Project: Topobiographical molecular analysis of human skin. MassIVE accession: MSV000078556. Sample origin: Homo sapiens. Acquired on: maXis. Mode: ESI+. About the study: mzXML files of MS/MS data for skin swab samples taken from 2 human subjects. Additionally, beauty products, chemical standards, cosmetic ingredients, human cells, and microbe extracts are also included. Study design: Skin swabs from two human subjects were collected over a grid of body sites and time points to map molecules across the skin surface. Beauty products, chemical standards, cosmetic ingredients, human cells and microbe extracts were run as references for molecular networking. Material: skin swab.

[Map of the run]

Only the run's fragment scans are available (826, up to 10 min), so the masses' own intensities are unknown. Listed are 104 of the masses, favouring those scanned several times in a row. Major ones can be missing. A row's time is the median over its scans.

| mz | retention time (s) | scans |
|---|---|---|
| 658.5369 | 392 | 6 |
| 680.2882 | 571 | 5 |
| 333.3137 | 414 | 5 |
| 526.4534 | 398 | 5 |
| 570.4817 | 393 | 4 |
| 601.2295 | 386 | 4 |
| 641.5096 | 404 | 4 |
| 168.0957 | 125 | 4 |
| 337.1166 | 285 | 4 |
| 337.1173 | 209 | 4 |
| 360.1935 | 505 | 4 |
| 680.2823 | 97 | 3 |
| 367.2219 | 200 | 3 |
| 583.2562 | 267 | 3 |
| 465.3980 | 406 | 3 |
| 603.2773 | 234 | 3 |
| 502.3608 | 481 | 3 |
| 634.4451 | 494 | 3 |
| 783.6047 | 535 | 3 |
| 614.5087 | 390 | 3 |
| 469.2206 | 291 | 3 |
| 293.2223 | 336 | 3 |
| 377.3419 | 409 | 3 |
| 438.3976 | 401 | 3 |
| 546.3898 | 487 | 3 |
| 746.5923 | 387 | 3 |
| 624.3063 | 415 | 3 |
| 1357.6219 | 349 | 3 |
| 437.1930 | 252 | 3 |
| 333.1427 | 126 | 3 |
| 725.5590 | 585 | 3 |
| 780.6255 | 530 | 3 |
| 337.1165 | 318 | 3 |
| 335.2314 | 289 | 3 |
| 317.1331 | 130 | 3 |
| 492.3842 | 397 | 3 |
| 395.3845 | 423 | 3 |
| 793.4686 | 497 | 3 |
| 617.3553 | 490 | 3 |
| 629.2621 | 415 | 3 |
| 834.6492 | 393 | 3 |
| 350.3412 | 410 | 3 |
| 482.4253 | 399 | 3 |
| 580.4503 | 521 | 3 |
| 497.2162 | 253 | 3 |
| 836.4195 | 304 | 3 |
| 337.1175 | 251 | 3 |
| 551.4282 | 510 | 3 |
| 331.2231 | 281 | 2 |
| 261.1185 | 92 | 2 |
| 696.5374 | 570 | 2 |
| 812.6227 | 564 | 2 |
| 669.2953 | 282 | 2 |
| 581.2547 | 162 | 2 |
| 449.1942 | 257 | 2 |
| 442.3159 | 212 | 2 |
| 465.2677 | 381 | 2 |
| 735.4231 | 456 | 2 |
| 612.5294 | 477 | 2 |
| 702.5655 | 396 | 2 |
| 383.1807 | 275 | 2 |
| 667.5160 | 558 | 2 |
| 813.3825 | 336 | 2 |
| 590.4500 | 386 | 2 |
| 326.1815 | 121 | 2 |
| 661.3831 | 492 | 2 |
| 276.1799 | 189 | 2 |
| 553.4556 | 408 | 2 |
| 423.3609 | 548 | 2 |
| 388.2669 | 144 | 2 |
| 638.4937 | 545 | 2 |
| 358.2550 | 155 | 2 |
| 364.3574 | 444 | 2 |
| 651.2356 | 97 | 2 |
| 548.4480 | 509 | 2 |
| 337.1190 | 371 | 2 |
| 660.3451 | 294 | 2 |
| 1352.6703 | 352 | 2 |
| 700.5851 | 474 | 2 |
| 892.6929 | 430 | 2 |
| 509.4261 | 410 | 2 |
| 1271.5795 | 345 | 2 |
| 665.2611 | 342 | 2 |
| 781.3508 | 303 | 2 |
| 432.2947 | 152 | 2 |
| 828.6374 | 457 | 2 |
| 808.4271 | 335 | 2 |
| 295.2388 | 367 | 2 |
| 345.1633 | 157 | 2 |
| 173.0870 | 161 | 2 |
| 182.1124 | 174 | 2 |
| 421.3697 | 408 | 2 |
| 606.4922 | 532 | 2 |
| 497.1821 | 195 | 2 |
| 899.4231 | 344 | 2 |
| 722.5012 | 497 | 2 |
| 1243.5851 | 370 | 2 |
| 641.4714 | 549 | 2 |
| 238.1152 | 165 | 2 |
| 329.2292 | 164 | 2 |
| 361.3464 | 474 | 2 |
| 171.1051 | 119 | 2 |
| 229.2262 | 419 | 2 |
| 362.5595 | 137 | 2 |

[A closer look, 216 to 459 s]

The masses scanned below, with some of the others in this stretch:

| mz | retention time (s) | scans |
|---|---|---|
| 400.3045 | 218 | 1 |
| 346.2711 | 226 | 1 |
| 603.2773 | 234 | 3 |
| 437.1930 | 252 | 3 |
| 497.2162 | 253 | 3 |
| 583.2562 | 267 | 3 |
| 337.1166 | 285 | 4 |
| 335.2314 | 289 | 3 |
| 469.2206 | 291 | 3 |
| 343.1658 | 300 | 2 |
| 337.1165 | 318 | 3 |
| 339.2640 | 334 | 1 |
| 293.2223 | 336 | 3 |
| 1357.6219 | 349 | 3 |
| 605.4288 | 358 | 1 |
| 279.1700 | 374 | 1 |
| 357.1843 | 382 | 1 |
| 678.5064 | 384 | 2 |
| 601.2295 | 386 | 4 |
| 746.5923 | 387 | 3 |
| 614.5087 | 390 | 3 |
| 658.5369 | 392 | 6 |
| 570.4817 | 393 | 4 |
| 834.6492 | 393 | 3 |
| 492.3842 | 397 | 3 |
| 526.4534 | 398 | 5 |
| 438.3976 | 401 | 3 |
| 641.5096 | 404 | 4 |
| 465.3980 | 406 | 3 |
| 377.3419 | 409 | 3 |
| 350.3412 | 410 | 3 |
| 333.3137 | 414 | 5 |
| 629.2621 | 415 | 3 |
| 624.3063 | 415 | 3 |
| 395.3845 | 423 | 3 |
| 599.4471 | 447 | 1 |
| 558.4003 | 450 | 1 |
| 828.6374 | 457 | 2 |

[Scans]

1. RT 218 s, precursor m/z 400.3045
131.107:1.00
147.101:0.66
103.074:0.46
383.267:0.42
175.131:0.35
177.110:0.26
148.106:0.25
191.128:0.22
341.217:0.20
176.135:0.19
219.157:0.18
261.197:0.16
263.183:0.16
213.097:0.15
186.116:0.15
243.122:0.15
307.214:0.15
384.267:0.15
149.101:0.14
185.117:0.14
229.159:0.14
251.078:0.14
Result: Best ion formula, uncertain: C22H42NO5+.

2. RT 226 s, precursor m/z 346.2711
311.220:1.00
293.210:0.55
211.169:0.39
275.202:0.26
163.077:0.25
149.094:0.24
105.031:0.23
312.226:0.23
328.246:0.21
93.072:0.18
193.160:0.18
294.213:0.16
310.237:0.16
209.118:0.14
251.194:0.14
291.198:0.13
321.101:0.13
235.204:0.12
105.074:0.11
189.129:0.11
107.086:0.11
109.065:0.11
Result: Best ion formula, uncertain: C22H36NO2+. A better scan would help confirm this. Some main peaks are unassigned, so the spectrum may be mixed.

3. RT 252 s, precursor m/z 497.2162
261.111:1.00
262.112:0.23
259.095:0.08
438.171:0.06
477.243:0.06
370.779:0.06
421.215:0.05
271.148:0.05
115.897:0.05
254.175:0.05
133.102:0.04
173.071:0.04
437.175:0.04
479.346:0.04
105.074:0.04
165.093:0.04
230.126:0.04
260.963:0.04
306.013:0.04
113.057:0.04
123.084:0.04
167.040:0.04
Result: Best ion formula, uncertain: C26H34NaO8+. A better scan would help confirm this.
Assigned peaks: 113.057: C4H10NaO2+; 133.102: C10H13+

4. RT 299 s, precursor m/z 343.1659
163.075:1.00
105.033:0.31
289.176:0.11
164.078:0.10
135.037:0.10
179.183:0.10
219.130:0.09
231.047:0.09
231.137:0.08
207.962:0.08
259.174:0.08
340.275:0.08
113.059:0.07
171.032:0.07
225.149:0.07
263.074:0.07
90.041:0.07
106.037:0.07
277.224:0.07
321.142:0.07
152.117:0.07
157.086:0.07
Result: Best ion formula, uncertain: C19H23N2O4+.
Assigned peaks: 105.033: C7H5O+; 113.059: C6H9O2+; 157.086: C8H13O3+; 163.075: C10H11O2+; 231.137: C15H19O2+

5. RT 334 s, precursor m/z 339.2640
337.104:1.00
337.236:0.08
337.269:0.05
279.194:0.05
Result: Best ion formula, uncertain: C19H35N2O3+. This ion alone may not settle the call. Some main peaks are unassigned, so the spectrum may be mixed.

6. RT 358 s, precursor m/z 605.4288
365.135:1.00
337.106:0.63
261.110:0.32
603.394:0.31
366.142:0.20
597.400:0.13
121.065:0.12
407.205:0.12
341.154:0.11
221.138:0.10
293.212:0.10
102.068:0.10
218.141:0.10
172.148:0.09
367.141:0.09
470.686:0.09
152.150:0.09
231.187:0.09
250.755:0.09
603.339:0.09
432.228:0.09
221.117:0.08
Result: Best ion formula, uncertain: C30H62NaO10+. This ion alone may not settle the call.

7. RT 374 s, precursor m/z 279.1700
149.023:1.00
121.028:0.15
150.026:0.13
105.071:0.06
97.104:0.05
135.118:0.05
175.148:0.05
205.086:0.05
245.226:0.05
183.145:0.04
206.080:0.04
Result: Best ion formula, uncertain: C15H23N2O3+.
Assigned peaks: 105.071: C8H9+; 121.028: C7H5O2+; 149.023: C8H5O3+; 175.148: C13H19+; 205.086: C12H13O3+ (C3H10N2 lost); 206.080: C11H12NO3+ (C4H11N lost)

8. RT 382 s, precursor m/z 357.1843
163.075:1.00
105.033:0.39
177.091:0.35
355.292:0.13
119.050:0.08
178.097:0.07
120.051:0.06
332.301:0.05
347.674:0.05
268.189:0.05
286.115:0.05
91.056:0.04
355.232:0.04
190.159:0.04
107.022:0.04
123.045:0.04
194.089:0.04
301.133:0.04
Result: Best ion formula, uncertain: C20H25N2O4+.
Assigned peaks: 105.033: C7H5O+; 107.022: C5H3N2O+; 163.075: C10H11O2+; 177.091: C11H13O2+; 190.159: C13H20N+

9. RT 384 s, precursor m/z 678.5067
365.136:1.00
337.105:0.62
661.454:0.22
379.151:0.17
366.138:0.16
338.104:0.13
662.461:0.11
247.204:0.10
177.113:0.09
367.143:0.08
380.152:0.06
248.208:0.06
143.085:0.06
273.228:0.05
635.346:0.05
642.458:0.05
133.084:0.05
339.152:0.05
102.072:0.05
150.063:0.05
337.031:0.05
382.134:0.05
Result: Best ion formula, uncertain: C36H73NO8P+. A better scan would help confirm this.

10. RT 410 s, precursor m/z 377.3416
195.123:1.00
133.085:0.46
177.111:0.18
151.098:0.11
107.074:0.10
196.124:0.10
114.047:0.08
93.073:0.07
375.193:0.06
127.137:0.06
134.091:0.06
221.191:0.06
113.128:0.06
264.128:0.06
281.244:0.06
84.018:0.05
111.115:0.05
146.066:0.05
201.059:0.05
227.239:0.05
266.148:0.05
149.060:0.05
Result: Best ion formula, uncertain: C23H46NaO2+. This ion alone may not settle the call. Some main peaks are unassigned, so the spectrum may be mixed.

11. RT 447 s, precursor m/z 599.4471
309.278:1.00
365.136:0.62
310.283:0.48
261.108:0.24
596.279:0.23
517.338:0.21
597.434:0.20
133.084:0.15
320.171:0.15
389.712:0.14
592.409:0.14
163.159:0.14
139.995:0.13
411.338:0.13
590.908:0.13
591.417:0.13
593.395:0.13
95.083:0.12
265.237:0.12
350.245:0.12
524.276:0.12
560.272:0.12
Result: Ion formula C32H64NaO8+; adduct and structure open. This ion alone may not settle the call.

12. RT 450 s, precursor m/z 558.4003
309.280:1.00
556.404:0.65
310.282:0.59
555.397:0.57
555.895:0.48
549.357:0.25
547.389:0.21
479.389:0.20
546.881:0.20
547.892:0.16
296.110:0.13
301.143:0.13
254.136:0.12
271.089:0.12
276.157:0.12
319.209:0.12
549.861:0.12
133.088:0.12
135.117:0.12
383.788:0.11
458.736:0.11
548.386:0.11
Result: Best ion formula, uncertain: C30H56NO8+. This ion alone may not settle the call.

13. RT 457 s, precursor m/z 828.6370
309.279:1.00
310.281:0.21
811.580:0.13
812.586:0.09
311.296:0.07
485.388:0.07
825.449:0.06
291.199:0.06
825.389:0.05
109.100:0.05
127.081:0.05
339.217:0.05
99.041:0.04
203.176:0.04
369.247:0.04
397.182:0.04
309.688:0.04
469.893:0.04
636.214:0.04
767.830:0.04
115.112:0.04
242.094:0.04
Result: Best ion formula, uncertain: C43H90NO13+. This ion alone may not settle the call.
Assigned peaks: 109.100: C8H13+; 115.112: C7H15O+; 203.176: C15H23+; 242.094: C18H12N+; 309.279: C20H37O2+; 311.296: C20H39O2+; 369.247: C17H37O8+

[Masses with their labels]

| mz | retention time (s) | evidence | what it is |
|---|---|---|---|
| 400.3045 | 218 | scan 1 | tentatively C22H42NO5+ |
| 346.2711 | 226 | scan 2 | tentatively C22H36NO2+ (the spectrum may be mixed) |
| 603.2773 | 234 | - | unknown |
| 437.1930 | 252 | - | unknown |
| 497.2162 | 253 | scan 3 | tentatively C26H34NaO8+ |
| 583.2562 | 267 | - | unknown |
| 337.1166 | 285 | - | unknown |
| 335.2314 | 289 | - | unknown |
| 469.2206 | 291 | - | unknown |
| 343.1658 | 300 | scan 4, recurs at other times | tentatively C19H23N2O4+ (perhaps background, or a peak's tail) |
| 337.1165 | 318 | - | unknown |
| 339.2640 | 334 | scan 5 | tentatively C19H35N2O3+ (the spectrum may be mixed) |
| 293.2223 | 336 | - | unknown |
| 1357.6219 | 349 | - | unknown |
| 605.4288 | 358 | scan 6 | tentatively C30H62NaO10+ |
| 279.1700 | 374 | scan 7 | tentatively C15H23N2O3+ |
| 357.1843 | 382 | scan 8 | tentatively C20H25N2O4+ |
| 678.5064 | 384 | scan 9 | tentatively C36H73NO8P+, in a PEG-type series, so probably a contaminant |
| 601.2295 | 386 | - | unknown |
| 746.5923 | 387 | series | probably an ethoxylated polymer, in a series with steps of C2H4O |
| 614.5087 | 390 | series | probably an ethoxylated polymer, in a series with steps of C2H4O |
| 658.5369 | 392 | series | probably an ethoxylated polymer, in a series with steps of C2H4O |
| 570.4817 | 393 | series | probably an ethoxylated polymer, in a series with steps of C2H4O |
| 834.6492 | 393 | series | probably an ethoxylated polymer, in a series with steps of C2H4O |
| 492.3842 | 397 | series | probably an ethoxylated polymer, in a series with steps of C2H4O |
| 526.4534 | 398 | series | probably an ethoxylated polymer, in a series with steps of C2H4O |
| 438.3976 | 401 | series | probably an ethoxylated polymer, in a series with steps of C2H4O |
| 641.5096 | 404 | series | probably an ethoxylated polymer, in a series with steps of C2H4O |
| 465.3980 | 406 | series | probably an ethoxylated polymer, in a series with steps of C2H4O |
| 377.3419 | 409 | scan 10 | tentatively C23H46NaO2+ (the spectrum may be mixed), in a PEG-type series, so probably a contaminant |
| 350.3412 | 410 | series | probably an ethoxylated polymer, in a series with steps of C2H4O |
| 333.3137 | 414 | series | probably an ethoxylated polymer, in a series with steps of C2H4O |
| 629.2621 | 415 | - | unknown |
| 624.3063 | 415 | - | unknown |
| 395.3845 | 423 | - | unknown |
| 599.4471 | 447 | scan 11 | probably C32H64NaO8+ |
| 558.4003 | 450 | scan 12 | tentatively C30H56NO8+ |
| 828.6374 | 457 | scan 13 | tentatively C43H90NO13+ |